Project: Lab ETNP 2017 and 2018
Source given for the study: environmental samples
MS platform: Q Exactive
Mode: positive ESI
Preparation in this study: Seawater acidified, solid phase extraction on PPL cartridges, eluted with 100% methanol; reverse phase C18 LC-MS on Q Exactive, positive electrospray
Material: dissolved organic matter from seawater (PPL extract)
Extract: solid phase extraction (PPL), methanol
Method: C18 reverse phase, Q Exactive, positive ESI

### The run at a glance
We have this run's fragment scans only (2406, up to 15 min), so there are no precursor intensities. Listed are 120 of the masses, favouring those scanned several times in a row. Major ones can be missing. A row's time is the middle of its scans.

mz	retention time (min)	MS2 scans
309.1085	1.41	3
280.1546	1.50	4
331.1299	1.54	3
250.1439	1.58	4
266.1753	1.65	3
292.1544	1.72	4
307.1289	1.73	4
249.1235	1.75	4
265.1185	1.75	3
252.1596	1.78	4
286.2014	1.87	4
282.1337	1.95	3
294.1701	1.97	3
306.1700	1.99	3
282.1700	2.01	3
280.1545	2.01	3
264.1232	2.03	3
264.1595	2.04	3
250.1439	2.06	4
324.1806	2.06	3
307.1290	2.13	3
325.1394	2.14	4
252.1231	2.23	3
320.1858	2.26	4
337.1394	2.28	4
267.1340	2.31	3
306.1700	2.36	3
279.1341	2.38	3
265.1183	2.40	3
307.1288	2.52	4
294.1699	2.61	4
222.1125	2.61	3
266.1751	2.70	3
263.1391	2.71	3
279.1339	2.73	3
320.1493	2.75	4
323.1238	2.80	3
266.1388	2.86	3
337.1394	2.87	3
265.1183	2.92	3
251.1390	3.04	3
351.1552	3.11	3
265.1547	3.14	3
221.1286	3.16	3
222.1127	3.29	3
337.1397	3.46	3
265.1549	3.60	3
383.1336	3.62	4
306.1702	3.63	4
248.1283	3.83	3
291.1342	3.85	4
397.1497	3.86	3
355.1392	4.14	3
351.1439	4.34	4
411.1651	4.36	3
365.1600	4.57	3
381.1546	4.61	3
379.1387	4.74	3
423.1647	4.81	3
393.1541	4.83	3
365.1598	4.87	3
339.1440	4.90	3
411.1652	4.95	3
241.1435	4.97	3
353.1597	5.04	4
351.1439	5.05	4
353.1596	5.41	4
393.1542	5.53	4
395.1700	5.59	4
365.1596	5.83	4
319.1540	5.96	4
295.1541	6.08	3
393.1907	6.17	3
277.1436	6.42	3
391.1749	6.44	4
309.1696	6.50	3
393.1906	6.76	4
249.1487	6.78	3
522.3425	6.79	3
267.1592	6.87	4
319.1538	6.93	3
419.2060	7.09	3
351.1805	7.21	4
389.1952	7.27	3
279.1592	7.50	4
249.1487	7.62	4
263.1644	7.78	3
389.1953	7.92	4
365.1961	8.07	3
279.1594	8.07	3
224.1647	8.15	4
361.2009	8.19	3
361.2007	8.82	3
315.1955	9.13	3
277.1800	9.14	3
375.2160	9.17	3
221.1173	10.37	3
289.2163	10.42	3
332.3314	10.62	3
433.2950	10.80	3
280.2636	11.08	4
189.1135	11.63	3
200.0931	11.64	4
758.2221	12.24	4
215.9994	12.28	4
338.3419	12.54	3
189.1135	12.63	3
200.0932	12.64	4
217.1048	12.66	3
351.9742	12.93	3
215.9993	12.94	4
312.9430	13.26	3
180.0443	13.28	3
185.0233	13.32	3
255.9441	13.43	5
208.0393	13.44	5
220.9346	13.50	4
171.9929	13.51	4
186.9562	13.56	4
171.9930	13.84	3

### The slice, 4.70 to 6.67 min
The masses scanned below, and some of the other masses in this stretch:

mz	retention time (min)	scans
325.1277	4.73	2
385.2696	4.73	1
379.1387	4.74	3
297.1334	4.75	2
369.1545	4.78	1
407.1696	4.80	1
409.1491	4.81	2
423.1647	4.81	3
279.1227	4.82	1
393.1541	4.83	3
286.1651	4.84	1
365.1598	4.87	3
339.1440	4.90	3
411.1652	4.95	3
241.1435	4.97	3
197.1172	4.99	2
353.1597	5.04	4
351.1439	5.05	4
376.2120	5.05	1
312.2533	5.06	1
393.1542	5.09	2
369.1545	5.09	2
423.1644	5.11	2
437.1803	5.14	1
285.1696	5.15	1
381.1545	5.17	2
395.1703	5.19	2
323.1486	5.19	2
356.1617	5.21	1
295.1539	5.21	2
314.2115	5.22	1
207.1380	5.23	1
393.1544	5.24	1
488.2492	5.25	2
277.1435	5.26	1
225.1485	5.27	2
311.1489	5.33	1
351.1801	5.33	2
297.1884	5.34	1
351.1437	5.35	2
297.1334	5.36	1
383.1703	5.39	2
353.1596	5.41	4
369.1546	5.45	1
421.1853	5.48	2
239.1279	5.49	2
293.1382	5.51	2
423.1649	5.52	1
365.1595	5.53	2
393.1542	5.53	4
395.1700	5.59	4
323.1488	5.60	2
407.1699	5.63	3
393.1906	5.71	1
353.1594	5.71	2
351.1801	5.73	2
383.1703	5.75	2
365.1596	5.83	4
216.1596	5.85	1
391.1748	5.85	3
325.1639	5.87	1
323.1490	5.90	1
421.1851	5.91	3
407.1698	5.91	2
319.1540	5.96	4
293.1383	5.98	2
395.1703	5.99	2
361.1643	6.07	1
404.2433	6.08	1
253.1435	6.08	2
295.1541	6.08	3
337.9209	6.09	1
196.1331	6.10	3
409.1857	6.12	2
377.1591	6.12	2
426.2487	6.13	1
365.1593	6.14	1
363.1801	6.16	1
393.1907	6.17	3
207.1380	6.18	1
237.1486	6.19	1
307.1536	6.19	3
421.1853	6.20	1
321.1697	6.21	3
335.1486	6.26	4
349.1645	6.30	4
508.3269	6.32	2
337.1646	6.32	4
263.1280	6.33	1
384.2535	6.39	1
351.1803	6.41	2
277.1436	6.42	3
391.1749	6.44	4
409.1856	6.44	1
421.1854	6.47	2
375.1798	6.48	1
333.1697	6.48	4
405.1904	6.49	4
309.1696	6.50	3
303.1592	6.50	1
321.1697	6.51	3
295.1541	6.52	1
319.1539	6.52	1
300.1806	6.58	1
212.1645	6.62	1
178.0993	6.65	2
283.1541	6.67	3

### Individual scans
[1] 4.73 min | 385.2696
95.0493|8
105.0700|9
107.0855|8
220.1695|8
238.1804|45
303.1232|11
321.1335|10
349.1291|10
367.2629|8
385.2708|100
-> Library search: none. Tentative formulas, best first: C20H37N2O5+ 0.80. The first would be C20H36N2O5 as [M+H]+. If C20H37N2O5+: fragments: 238.1804 C14H24NO2+, 220.1695 C14H22NO+, 107.0855 C8H11+, 105.0700 C8H9+, 95.0493 C6H7O+.

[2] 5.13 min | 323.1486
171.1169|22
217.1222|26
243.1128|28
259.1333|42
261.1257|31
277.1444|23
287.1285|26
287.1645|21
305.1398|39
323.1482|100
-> Ion C17H23O6+, likely [M+H]+ of C17H22O6; structure open. Confidence 0.92.
Peaks:
  323.1482 C17H23O6+ precursor
  287.1285 C17H19O4+ (2 H2O lost)
  277.1444 C16H21O4+ (CH2O2 lost)
  259.1333 C16H19O3+ (CH2O2 + H2O lost)
  217.1222 C14H17O2+ (C3H6O4 lost)
  171.1169 C13H15+ (C4H8O6 lost)

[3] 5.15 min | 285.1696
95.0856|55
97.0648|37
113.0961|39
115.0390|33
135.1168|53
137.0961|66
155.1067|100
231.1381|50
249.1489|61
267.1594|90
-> Ion formula C15H25O5+; adduct and structure open. Confidence 1.00.
Peaks:
  267.1594 C15H23O4+ (H2O lost)
  249.1489 C15H21O3+ (2 H2O lost)
  231.1381 C15H19O2+ (3 H2O lost)
  155.1067 C9H15O2+ (C6H10O3 lost)
  137.0961 C9H13O+ (C6H12O4 lost)
  135.1168 C10H15+ (C5H10O5 lost)
  115.0390 C5H7O3+ (C10H18O2 lost)
  113.0961 C7H13O+ (C8H12O4 lost)
  97.0648 C6H9O+ (C9H16O4 lost)
  95.0856 C7H11+ (C8H14O5 lost)

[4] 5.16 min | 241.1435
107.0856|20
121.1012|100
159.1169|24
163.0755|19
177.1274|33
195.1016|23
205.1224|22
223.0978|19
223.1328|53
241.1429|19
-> Ion C13H21O4+, likely [M+H]+ of C13H20O4; structure open. Confidence 0.97.
Peaks:
  241.1429 C13H21O4+ precursor
  223.1328 C13H19O3+ (H2O lost)
  205.1224 C13H17O2+ (2 H2O lost)
  195.1016 C11H15O3+ (C2H6O lost)
  177.1274 C12H17O+ (CH2O2 + H2O lost)
  163.0755 C10H11O2+
  159.1169 C12H15+
  107.0856 C8H11+ (C5H10O4 lost)

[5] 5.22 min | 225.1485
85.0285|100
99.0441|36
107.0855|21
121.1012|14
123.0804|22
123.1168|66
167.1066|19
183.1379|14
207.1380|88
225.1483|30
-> Ion formula C13H21O3+; adduct and structure open. Confidence 1.00.
Peaks:
  225.1483 C13H21O3+ precursor
  207.1380 C13H19O2+ (H2O lost)
  183.1379 C11H19O2+ (C2H2O lost)
  167.1066 C10H15O2+ (C3H6O lost)
  123.1168 C9H15+ (C4H6O3 lost)
  123.0804 C8H11O+ (C5H10O2 lost)
  107.0855 C8H11+ (C5H10O3 lost)
  99.0441 C5H7O2+ (C8H14O lost)
  85.0285 C4H5O2+ (C9H16O lost)

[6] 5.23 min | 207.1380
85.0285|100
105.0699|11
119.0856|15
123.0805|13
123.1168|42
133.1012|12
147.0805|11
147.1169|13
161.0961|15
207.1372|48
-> Ion formula C13H19O2+; adduct and structure open. Confidence 0.99.
Peaks:
  207.1372 C13H19O2+ precursor
  161.0961 C11H13O+ (C2H6O lost)
  147.1169 C11H15+ (C2H4O2 lost)
  147.0805 C10H11O+ (C3H8O lost)
  123.1168 C9H15+ (C4H4O2 lost)
  123.0805 C8H11O+ (C5H8O lost)
  119.0856 C9H11+ (C4H8O2 lost)
  105.0699 C8H9+ (C5H10O2 lost)
  85.0285 C4H5O2+ (C9H14 lost)

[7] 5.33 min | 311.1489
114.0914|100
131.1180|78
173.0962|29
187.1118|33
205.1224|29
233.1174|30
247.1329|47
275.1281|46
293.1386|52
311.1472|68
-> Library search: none. No formula scored well. Precursor loses H2O to 293.1386, 2 H2O to 275.1281, CH2O2 + H2O to 247.1329. Fragments with one fitting formula: 131.1180 C6H15N2O+, 114.0914 C6H12NO+.

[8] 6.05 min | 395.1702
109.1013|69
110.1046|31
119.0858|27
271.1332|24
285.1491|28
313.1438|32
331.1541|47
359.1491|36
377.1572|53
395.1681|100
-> Ion C20H27O8+, likely [M+H]+ of C20H26O8; structure open. Confidence 0.94.
Peaks:
  395.1681 C20H27O8+ precursor
  359.1491 C20H23O6+ (2 H2O lost)
  331.1541 C19H23O5+ (CH2O2 + H2O lost)
  313.1438 C19H21O4+
  285.1491 C18H21O3+ (C2H6O5 lost)
  271.1332 C17H19O3+ (C3H8O5 lost)
  119.0858 C9H11+
  109.1013 C8H13+

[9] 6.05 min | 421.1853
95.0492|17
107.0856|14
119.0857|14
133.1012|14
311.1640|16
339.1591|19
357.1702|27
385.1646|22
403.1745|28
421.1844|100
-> Ion formula C22H29O8+; adduct and structure open. Confidence 0.99.
Peaks:
  421.1844 C22H29O8+ precursor
  403.1745 C22H27O7+ (H2O lost)
  385.1646 C22H25O6+ (2 H2O lost)
  357.1702 C21H25O5+ (CH2O2 + H2O lost)
  339.1591 C21H23O4+
  311.1640 C20H23O3+ (C2H6O5 lost)
  119.0857 C9H11+
  107.0856 C8H11+
  95.0492 C6H7O+

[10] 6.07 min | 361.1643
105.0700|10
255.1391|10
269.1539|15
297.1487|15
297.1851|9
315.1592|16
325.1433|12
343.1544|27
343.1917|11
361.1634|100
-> Ion C20H25O6+, likely [M+H]+ of C20H24O6; structure open. Confidence 0.85.
Peaks:
  361.1634 C20H25O6+ precursor
  343.1544 C20H23O5+ (H2O lost)
  325.1433 C20H21O4+ (2 H2O lost)
  315.1592 C19H23O4+ (CH2O2 lost)
  297.1487 C19H21O3+ (CH2O2 + H2O lost)
  269.1539 C18H21O2+ (C2H4O4 lost)
  255.1391 C17H19O2+ (C3H6O4 lost)
  105.0700 C8H9+

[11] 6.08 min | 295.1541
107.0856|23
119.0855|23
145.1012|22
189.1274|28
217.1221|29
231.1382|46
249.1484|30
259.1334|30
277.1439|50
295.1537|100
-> Ion C16H23O5+, likely [M+H]+ of C16H22O5; structure open. Confidence 0.81.
Chance of each structure for C16H22O5 [M+H]+:
  0.12 CC1=C(C=O)OC2OC3(C)CCC4C(C)CCC1C24OO3
  0.03 CC=C1C(=O)OC2OC3(C)CCC4C(C)CCC1C24OO3
  0.85 none of these
Peaks:
  295.1537 C16H23O5+ precursor
  277.1439 C16H21O4+ (H2O lost)
  259.1334 C16H19O3+ (2 H2O lost)
  249.1484 C15H21O3+ (CH2O2 lost)
  231.1382 C15H19O2+ (CH2O2 + H2O lost)
  217.1221 C14H17O2+ (C2H6O3 lost)
  189.1274 C13H17O+ (C3H6O4 lost)
  119.0855 C9H11+ (C7H12O5 lost)
  107.0856 C8H11+ (C8H12O5 lost)

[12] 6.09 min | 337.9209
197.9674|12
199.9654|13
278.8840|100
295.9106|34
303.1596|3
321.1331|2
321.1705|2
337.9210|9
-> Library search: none. No formula scored well. Precursor loses C2H2O to 295.9106.

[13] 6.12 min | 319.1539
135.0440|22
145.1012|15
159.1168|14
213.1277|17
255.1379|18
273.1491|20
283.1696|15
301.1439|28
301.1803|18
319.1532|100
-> Ion formula C18H23O5+; adduct and structure open. Confidence 1.00.
Peaks:
  319.1532 C18H23O5+ precursor
  301.1439 C18H21O4+ (H2O lost)
  273.1491 C17H21O3+ (CH2O2 lost)
  255.1379 C17H19O2+ (CH2O2 + H2O lost)
  213.1277 C15H17O+ (C3H6O4 lost)
  159.1168 C12H15+ (C6H8O5 lost)
  135.0440 C8H7O2+ (C10H16O3 lost)

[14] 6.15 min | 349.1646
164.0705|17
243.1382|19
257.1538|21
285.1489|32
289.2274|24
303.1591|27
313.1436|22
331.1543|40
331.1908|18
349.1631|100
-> Ion formula C19H25O6+; adduct and structure open. Confidence 1.00.
Peaks:
  349.1631 C19H25O6+ precursor
  331.1543 C19H23O5+ (H2O lost)
  313.1436 C19H21O4+ (2 H2O lost)
  303.1591 C18H23O4+ (CH2O2 lost)
  285.1489 C18H21O3+ (CH2O2 + H2O lost)
  257.1538 C17H21O2+ (C2H4O4 lost)
  243.1382 C16H19O2+ (C3H6O4 lost)

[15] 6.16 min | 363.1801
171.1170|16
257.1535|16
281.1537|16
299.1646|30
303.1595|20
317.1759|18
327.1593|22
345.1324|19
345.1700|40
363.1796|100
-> Ion C20H27O6+, likely [M+H]+ of C20H26O6; structure open. Confidence 0.93.
Peaks:
  363.1796 C20H27O6+ precursor
  345.1700 C20H25O5+ (H2O lost)
  327.1593 C20H23O4+ (2 H2O lost)
  317.1759 C19H25O4+ (CH2O2 lost)
  303.1595 C18H23O4+ (C2H4O2 lost)
  299.1646 C19H23O3+ (CH2O2 + H2O lost)
  281.1537 C19H21O2+
  257.1535 C17H21O2+ (C3H6O4 lost)
  171.1170 C13H15+ (C7H12O6 lost)

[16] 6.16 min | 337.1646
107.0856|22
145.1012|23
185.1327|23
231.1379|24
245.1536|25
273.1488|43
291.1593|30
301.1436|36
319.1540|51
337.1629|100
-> Ion C18H25O6+, likely [M+H]+ of C18H24O6; structure open. Confidence 0.99.
Peaks:
  337.1629 C18H25O6+ precursor
  319.1540 C18H23O5+ (H2O lost)
  301.1436 C18H21O4+ (2 H2O lost)
  291.1593 C17H23O4+ (CH2O2 lost)
  273.1488 C17H21O3+ (CH2O2 + H2O lost)
  245.1536 C16H21O2+ (C2H4O4 lost)
  231.1379 C15H19O2+ (C3H6O4 lost)
  185.1327 C14H17+ (C4H8O6 lost)
  107.0856 C8H11+

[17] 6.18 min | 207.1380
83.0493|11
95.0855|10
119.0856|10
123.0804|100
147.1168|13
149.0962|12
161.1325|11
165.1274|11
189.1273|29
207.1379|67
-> Ion formula C13H19O2+; adduct and structure open. Confidence 1.00.
Peaks:
  207.1379 C13H19O2+ precursor
  189.1273 C13H17O+ (H2O lost)
  165.1274 C11H17O+ (C2H2O lost)
  161.1325 C12H17+ (CH2O2 lost)
  149.0962 C10H13O+ (C3H6O lost)
  147.1168 C11H15+ (C2H4O2 lost)
  123.0804 C8H11O+ (C5H8O lost)
  119.0856 C9H11+ (C4H8O2 lost)
  95.0855 C7H11+ (C6H8O2 lost)
  83.0493 C5H7O+ (C8H12O lost)

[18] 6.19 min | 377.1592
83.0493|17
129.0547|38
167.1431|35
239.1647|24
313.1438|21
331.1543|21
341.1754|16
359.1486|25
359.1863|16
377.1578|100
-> Ion formula C20H25O7+; adduct and structure open. Confidence 1.00.
Peaks:
  377.1578 C20H25O7+ precursor
  359.1486 C20H23O6+ (H2O lost)
  331.1543 C19H23O5+ (CH2O2 lost)
  313.1438 C19H21O4+ (CH2O2 + H2O lost)
  167.1431 C11H19O+
  129.0547 C6H9O3+
  83.0493 C5H7O+

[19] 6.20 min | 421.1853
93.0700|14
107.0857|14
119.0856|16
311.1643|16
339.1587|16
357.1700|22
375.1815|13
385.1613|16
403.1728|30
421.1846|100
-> Ion C22H29O8+, likely [M+H]+ of C22H28O8; structure open. Confidence 0.85.
Chance of each structure for C22H28O8 [M+H]+:
  0.10 CC1CC12C(=O)C1=C(C(=O)C2O)C2(C)CCCC(C)(CC(=O)O)C2C(O)C1OC=O
  0.90 none of these
Peaks:
  421.1846 C22H29O8+ precursor
  375.1815 C21H27O6+ (CH2O2 lost)
  357.1700 C21H25O5+ (CH2O2 + H2O lost)
  339.1587 C21H23O4+
  311.1643 C20H23O3+ (C2H6O5 lost)
  119.0856 C9H11+
  107.0857 C8H11+
  93.0700 C7H9+

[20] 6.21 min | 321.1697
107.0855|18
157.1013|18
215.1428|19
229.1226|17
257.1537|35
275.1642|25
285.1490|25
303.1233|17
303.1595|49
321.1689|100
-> Ion formula C18H25O5+; adduct and structure open. Confidence 1.00.
Peaks:
  321.1689 C18H25O5+ precursor
  303.1595 C18H23O4+ (H2O lost)
  285.1490 C18H21O3+ (2 H2O lost)
  275.1642 C17H23O3+ (CH2O2 lost)
  257.1537 C17H21O2+ (CH2O2 + H2O lost)
  229.1226 C15H17O2+ (C3H8O3 lost)
  215.1428 C15H19O+ (C3H6O4 lost)
  157.1013 C12H13+ (C6H12O5 lost)
  107.0855 C8H11+

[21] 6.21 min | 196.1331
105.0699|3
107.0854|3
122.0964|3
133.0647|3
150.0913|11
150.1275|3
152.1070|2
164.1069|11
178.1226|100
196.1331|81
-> Ion formula C11H18NO2+; adduct and structure open. Confidence 1.00.
Peaks:
  196.1331 C11H18NO2+ precursor
  178.1226 C11H16NO+ (H2O lost)
  164.1069 C10H14NO+ (CH4O lost)
  150.0913 C9H12NO+ (C2H6O lost)

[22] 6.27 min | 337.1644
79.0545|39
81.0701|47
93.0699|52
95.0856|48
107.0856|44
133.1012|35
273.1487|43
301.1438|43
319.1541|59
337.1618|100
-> Ion C18H25O6+, likely [M+H]+ of C18H24O6; structure open. Confidence 0.83.
Peaks:
  337.1618 C18H25O6+ precursor
  319.1541 C18H23O5+ (H2O lost)
  301.1438 C18H21O4+ (2 H2O lost)
  273.1487 C17H21O3+ (CH2O2 + H2O lost)
  107.0856 C8H11+
  95.0856 C7H11+
  93.0699 C7H9+
  81.0701 C6H9+
  79.0545 C6H7+

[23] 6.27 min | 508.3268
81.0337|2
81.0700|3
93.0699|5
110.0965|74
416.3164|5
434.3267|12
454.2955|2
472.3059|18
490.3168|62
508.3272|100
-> Ion formula C28H46NO7+; adduct and structure open. Confidence 1.00.
Peaks:
  508.3272 C28H46NO7+ precursor
  490.3168 C28H44NO6+ (H2O lost)
  472.3059 C28H42NO5+ (2 H2O lost)
  434.3267 C26H44NO4+ (C2H2O3 lost)
  416.3164 C26H42NO3+ (C2H4O4 lost)
  110.0965 C7H12N+
  93.0699 C7H9+

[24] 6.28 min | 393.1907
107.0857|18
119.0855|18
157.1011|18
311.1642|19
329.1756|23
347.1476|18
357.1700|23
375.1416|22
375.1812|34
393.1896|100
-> Ion C21H29O7+, likely [M+H]+ of C21H28O7; structure open. Confidence 0.85.
Peaks:
  393.1896 C21H29O7+ precursor
  375.1812 C21H27O6+ (H2O lost)
  357.1700 C21H25O5+ (2 H2O lost)
  329.1756 C20H25O4+ (CH2O2 + H2O lost)
  311.1642 C20H23O3+
  157.1011 C12H13+
  119.0855 C9H11+
  107.0857 C8H11+

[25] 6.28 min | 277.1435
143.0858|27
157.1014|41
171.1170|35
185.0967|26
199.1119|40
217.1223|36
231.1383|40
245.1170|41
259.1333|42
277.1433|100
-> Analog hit: a known compound | CC(C(=O)O)=C1CCC2(C)CCC(=O)C(C)C2C1=O | [M+H]+ | delta +12.0000 | +C. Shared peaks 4, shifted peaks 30. Formula C16H20O4, [M+H]+. The link is tentative.
Peaks:
  277.1433 C16H21O4+ precursor
  259.1333 C16H19O3+ (H2O lost)
  231.1383 C15H19O2+ (CH2O2 lost)
  217.1223 C14H17O2+ (C2H4O2 lost)
  185.0967 C13H13O+ (C3H8O3 lost)
  171.1170 C13H15+ (C3H6O4 lost)
  157.1014 C12H13+ (C4H8O4 lost)
  143.0858 C11H11+ (C5H10O4 lost)

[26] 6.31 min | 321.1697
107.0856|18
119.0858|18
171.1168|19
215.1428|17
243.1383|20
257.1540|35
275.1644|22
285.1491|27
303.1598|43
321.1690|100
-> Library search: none. No formula scored well. Precursor loses H2O to 303.1598, 2 H2O to 285.1491, CH2O2 to 275.1644, CH2O2 + H2O to 257.1540. Fragments with one fitting formula: 171.1168 C13H15+, 119.0858 C9H11+, 107.0856 C8H11+.

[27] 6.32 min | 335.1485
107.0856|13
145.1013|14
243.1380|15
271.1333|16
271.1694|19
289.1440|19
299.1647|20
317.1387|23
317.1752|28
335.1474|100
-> Ion formula C18H23O6+; adduct and structure open. Confidence 0.99.
Peaks:
  335.1474 C18H23O6+ precursor
  317.1387 C18H21O5+ (H2O lost)
  289.1440 C17H21O4+ (CH2O2 lost)
  271.1333 C17H19O3+ (CH2O2 + H2O lost)
  243.1380 C16H19O2+ (C2H4O4 lost)
  107.0856 C8H11+

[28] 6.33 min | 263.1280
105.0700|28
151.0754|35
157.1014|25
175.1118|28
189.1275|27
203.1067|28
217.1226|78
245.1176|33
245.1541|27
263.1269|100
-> Ion formula C15H19O4+; adduct and structure open. Confidence 1.00.
Peaks:
  263.1269 C15H19O4+ precursor
  245.1176 C15H17O3+ (H2O lost)
  217.1226 C14H17O2+ (CH2O2 lost)
  203.1067 C13H15O2+ (C2H4O2 lost)
  189.1275 C13H17O+ (C2H2O3 lost)
  175.1118 C12H15O+ (C3H4O3 lost)
  157.1014 C12H13+ (C3H6O4 lost)
  151.0754 C9H11O2+ (C6H8O2 lost)
  105.0700 C8H9+ (C7H10O4 lost)

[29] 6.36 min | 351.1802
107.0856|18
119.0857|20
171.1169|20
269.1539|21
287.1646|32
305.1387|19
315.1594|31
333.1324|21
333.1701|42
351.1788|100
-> Ion C19H27O6+, likely [M+H]+ of C19H26O6; structure open. Confidence 0.92.
Peaks:
  351.1788 C19H27O6+ precursor
  333.1701 C19H25O5+ (H2O lost)
  315.1594 C19H23O4+ (2 H2O lost)
  305.1387 C17H21O5+ (C2H6O lost)
  287.1646 C18H23O3+ (CH2O2 + H2O lost)
  269.1539 C18H21O2+
  171.1169 C13H15+ (C6H12O6 lost)
  119.0857 C9H11+
  107.0856 C8H11+

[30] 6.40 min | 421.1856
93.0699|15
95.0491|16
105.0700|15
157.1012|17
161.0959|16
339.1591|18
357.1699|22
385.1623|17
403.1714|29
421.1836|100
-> Ion C22H29O8+, likely [M+H]+ of C22H28O8; structure open. Confidence 0.84.
Chance of each structure for C22H28O8 [M+H]+:
  0.10 CC1CC12C(=O)C1=C(C(=O)C2O)C2(C)CCCC(C)(CC(=O)O)C2C(O)C1OC=O
  0.90 none of these
Peaks:
  421.1836 C22H29O8+ precursor
  357.1699 C21H25O5+ (CH2O2 + H2O lost)
  339.1591 C21H23O4+
  161.0959 C11H13O+
  157.1012 C12H13+
  105.0700 C8H9+
  95.0491 C6H7O+
  93.0699 C7H9+

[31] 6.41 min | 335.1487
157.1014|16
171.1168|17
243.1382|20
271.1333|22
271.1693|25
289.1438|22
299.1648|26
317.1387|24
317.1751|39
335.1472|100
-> Ion C18H23O6+, likely [M+H]+ of C18H22O6; structure open. Confidence 0.72.
Peaks:
  335.1472 C18H23O6+ precursor
  317.1387 C18H21O5+ (H2O lost)
  289.1438 C17H21O4+ (CH2O2 lost)
  271.1333 C17H19O3+ (CH2O2 + H2O lost)
  243.1382 C16H19O2+ (C2H4O4 lost)
  171.1168 C13H15+ (C5H8O6 lost)
  157.1014 C12H13+ (C6H10O6 lost)

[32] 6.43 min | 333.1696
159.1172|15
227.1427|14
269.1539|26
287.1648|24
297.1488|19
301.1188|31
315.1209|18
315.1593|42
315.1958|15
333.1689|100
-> Ion formula C19H25O5+; adduct and structure open. Confidence 1.00.
Peaks:
  333.1689 C19H25O5+ precursor
  315.1593 C19H23O4+ (H2O lost)
  297.1488 C19H21O3+ (2 H2O lost)
  287.1648 C18H23O3+ (CH2O2 lost)
  269.1539 C18H21O2+ (CH2O2 + H2O lost)
  227.1427 C16H19O+ (C3H6O4 lost)
  159.1172 C12H15+ (C7H10O5 lost)

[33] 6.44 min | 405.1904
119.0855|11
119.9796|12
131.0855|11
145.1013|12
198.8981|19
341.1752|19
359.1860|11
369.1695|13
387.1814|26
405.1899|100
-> Ion C22H29O7+, likely [M+H]+ of C22H28O7; structure open. Confidence 0.87.
Peaks:
  405.1899 C22H29O7+ precursor
  387.1814 C22H27O6+ (H2O lost)
  369.1695 C22H25O5+ (2 H2O lost)
  359.1860 C21H27O5+ (CH2O2 lost)
  341.1752 C21H25O4+ (CH2O2 + H2O lost)
  131.0855 C10H11+
  119.0855 C9H11+

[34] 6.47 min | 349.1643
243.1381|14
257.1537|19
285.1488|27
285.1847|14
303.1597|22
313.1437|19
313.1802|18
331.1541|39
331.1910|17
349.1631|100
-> Ion formula C19H25O6+; adduct and structure open. Confidence 1.00.
Peaks:
  349.1631 C19H25O6+ precursor
  331.1541 C19H23O5+ (H2O lost)
  313.1437 C19H21O4+ (2 H2O lost)
  303.1597 C18H23O4+ (CH2O2 lost)
  285.1488 C18H21O3+ (CH2O2 + H2O lost)
  257.1537 C17H21O2+ (C2H4O4 lost)
  243.1381 C16H19O2+ (C3H6O4 lost)

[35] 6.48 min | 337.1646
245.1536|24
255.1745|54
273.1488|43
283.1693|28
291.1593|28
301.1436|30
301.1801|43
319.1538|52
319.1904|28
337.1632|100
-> Ion C18H25O6+, likely [M+H]+ of C18H24O6; structure open. Confidence 0.98.
Peaks:
  337.1632 C18H25O6+ precursor
  319.1538 C18H23O5+ (H2O lost)
  301.1436 C18H21O4+ (2 H2O lost)
  291.1593 C17H23O4+ (CH2O2 lost)
  273.1488 C17H21O3+ (CH2O2 + H2O lost)
  245.1536 C16H21O2+ (C2H4O4 lost)

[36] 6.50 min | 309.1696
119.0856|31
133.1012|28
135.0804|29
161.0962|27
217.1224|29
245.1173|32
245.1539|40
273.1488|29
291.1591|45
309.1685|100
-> Ion formula C17H25O5+; adduct and structure open. Confidence 0.96.
Peaks:
  309.1685 C17H25O5+ precursor
  291.1591 C17H23O4+ (H2O lost)
  273.1488 C17H21O3+ (2 H2O lost)
  245.1539 C16H21O2+ (CH2O2 + H2O lost)
  245.1173 C15H17O3+
  217.1224 C14H17O2+ (C3H8O3 lost)
  161.0962 C11H13O+ (C6H12O4 lost)
  135.0804 C9H11O+ (C8H14O4 lost)
  119.0856 C9H11+ (C8H14O5 lost)

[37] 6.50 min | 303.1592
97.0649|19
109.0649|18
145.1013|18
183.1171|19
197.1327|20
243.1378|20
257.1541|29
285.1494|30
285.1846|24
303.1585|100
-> Ion formula C18H23O4+; adduct and structure open. Confidence 1.00.
Peaks:
  303.1585 C18H23O4+ precursor
  285.1494 C18H21O3+ (H2O lost)
  257.1541 C17H21O2+ (CH2O2 lost)
  243.1378 C16H19O2+ (C2H4O2 lost)
  197.1327 C15H17+ (C3H6O4 lost)
  183.1171 C14H15+ (C4H8O4 lost)
  109.0649 C7H9O+ (C11H14O3 lost)
  97.0649 C6H9O+

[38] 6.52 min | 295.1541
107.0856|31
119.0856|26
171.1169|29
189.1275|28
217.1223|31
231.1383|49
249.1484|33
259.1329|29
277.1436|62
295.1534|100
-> Ion C16H23O5+, likely [M+H]+ of C16H22O5; structure open. Confidence 0.81.
Chance of each structure for C16H22O5 [M+H]+:
  0.12 CC1=C(C=O)OC2OC3(C)CCC4C(C)CCC1C24OO3
  0.03 CC=C1C(=O)OC2OC3(C)CCC4C(C)CCC1C24OO3
  0.85 none of these
Peaks:
  295.1534 C16H23O5+ precursor
  277.1436 C16H21O4+ (H2O lost)
  259.1329 C16H19O3+ (2 H2O lost)
  249.1484 C15H21O3+ (CH2O2 lost)
  231.1383 C15H19O2+ (CH2O2 + H2O lost)
  217.1223 C14H17O2+ (C2H6O3 lost)
  189.1275 C13H17O+ (C3H6O4 lost)
  171.1169 C13H15+ (C3H8O5 lost)
  119.0856 C9H11+ (C7H12O5 lost)
  107.0856 C8H11+ (C8H12O5 lost)

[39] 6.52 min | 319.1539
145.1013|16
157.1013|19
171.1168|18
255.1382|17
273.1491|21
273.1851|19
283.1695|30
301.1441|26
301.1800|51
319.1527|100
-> Ion formula C18H23O5+; adduct and structure open. Confidence 1.00.
Peaks:
  319.1527 C18H23O5+ precursor
  301.1441 C18H21O4+ (H2O lost)
  273.1491 C17H21O3+ (CH2O2 lost)
  255.1382 C17H19O2+ (CH2O2 + H2O lost)
  171.1168 C13H15+ (C5H8O5 lost)
  157.1013 C12H13+ (C6H10O5 lost)

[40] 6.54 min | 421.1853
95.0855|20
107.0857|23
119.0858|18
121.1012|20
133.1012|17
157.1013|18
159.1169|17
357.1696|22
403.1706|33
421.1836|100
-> Tentative composition C22H29O8+. Confidence 0.79.
Peaks:
  421.1836 C22H29O8+ precursor
  357.1696 C21H25O5+ (CH2O2 + H2O lost)
  159.1169 C12H15+
  157.1013 C12H13+
  119.0858 C9H11+
  107.0857 C8H11+
  95.0855 C7H11+

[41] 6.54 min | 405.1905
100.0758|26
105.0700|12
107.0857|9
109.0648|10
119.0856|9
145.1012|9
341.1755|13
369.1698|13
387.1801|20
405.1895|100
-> Ion C22H29O7+, likely [M+H]+ of C22H28O7; structure open. Confidence 0.84.
Peaks:
  405.1895 C22H29O7+ precursor
  387.1801 C22H27O6+ (H2O lost)
  369.1698 C22H25O5+ (2 H2O lost)
  341.1755 C21H25O4+ (CH2O2 + H2O lost)
  119.0856 C9H11+
  109.0648 C7H9O+
  107.0857 C8H11+
  105.0700 C8H9+

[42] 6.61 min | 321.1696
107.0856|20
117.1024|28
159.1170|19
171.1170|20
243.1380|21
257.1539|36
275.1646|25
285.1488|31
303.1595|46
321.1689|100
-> Ion C18H25O5+, likely [M+H]+ of C18H24O5; structure open. Confidence 0.88.
Peaks:
  321.1689 C18H25O5+ precursor
  303.1595 C18H23O4+ (H2O lost)
  285.1488 C18H21O3+ (2 H2O lost)
  275.1646 C17H23O3+ (CH2O2 lost)
  257.1539 C17H21O2+ (CH2O2 + H2O lost)
  243.1380 C16H19O2+ (C2H6O3 lost)
  171.1170 C13H15+ (C5H10O5 lost)
  159.1170 C12H15+ (C6H10O5 lost)
  107.0856 C8H11+

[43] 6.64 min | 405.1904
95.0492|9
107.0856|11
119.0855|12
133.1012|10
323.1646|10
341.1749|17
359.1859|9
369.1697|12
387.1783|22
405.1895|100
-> Ion C22H29O7+, likely [M+H]+ of C22H28O7; structure open. Confidence 0.89.
Peaks:
  405.1895 C22H29O7+ precursor
  369.1697 C22H25O5+ (2 H2O lost)
  359.1859 C21H27O5+ (CH2O2 lost)
  341.1749 C21H25O4+ (CH2O2 + H2O lost)
  323.1646 C21H23O3+
  119.0855 C9H11+
  107.0856 C8H11+
  95.0492 C6H7O+

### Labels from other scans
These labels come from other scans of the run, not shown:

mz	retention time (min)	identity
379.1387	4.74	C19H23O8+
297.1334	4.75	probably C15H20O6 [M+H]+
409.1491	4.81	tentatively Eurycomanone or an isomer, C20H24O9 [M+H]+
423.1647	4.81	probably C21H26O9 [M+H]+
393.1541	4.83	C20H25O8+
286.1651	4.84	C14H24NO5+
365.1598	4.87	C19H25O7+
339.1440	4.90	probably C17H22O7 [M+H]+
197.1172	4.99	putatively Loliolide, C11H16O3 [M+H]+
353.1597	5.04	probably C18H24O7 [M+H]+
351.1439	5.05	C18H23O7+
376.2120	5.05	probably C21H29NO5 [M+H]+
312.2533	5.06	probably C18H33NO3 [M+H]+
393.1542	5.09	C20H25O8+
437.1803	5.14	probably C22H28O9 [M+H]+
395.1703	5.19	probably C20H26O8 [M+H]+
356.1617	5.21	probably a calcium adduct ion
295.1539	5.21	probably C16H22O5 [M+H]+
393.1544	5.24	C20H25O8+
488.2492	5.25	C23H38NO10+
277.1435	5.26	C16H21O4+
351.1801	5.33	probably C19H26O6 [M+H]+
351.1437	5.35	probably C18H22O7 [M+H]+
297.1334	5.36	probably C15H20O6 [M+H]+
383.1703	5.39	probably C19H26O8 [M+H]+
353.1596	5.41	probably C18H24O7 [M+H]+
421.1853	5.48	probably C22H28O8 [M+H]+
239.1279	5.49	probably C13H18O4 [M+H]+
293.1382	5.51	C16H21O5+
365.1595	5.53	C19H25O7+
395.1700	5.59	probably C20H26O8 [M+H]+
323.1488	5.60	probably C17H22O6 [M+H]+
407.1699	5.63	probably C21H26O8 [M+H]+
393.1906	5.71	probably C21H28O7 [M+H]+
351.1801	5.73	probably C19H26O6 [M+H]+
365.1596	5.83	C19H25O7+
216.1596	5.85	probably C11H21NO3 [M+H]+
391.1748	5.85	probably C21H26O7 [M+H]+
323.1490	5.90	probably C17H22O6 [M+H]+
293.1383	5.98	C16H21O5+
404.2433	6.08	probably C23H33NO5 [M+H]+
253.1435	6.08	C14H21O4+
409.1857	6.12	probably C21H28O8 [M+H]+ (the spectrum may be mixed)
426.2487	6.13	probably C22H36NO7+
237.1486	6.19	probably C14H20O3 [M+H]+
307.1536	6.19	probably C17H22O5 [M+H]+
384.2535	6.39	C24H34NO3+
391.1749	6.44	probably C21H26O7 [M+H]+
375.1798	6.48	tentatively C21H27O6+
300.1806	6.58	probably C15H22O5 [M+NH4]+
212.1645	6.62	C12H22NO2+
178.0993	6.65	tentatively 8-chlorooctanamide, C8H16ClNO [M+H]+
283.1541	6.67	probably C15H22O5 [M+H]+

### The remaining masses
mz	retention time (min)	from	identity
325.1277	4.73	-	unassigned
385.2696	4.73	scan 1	unassigned
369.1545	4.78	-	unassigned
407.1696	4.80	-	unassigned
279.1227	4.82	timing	probably [M+H-H2O]+ of the molecule that gives 297.1334 (C15H20O6)
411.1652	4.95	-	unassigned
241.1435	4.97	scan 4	probably C13H20O4 [M+H]+
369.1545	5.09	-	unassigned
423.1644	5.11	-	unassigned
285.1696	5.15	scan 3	C15H25O5+
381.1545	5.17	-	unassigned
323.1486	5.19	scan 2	probably C17H22O6 [M+H]+
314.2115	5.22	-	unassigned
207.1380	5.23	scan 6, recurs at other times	C13H19O2+ (perhaps background, or a peak's tail)
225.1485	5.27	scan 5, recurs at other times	C13H21O3+ (perhaps background, or a peak's tail)
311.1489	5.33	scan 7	unassigned
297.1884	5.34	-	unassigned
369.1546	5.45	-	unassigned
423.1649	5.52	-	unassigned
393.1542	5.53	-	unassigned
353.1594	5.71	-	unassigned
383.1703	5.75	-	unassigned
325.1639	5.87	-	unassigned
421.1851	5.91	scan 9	C22H29O8+
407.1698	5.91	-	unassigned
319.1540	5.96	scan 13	C18H23O5+
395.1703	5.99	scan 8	probably C20H26O8 [M+H]+
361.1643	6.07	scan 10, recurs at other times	probably C20H24O6 [M+H]+ (perhaps background, or a peak's tail)
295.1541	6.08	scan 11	probably C16H22O5 [M+H]+
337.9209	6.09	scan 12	unassigned
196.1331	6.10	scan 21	C11H18NO2+
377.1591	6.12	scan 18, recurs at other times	C20H25O7+ (perhaps background, or a peak's tail)
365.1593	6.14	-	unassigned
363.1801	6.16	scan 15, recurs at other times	probably C20H26O6 [M+H]+ (perhaps background, or a peak's tail)
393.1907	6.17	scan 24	probably C21H28O7 [M+H]+
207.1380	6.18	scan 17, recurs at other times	C13H19O2+ (perhaps background, or a peak's tail)
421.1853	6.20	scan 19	probably C22H28O8 [M+H]+
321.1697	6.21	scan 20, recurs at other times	C18H25O5+ (perhaps background, or a peak's tail)
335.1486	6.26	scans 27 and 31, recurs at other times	probably C18H22O6 [M+H]+ (perhaps background, or a peak's tail)
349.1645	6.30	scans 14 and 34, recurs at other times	C19H25O6+ (perhaps background, or a peak's tail)
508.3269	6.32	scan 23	C28H46NO7+
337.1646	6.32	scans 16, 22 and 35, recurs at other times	probably C18H24O6 [M+H]+ (perhaps background, or a peak's tail)
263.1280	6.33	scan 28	C15H19O4+
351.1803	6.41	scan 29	probably C19H26O6 [M+H]+
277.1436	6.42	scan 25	probably C16H20O4 [M+H]+
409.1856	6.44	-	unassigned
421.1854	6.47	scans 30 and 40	probably C22H28O8 [M+H]+
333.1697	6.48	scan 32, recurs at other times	C19H25O5+ (perhaps background, or a peak's tail)
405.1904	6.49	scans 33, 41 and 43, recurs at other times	probably C22H28O7 [M+H]+ (perhaps background, or a peak's tail)
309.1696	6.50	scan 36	C17H25O5+
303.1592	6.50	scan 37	C18H23O4+
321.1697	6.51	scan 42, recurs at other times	probably C18H24O5 [M+H]+ (perhaps background, or a peak's tail)
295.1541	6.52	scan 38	probably C16H22O5 [M+H]+
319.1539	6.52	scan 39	C18H23O5+

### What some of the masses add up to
- At 4.75 min, 2 masses probably come from one molecule, C15H20O6: 297.1334 [M+H]+ and 279.1227 [M+H-H2O]+.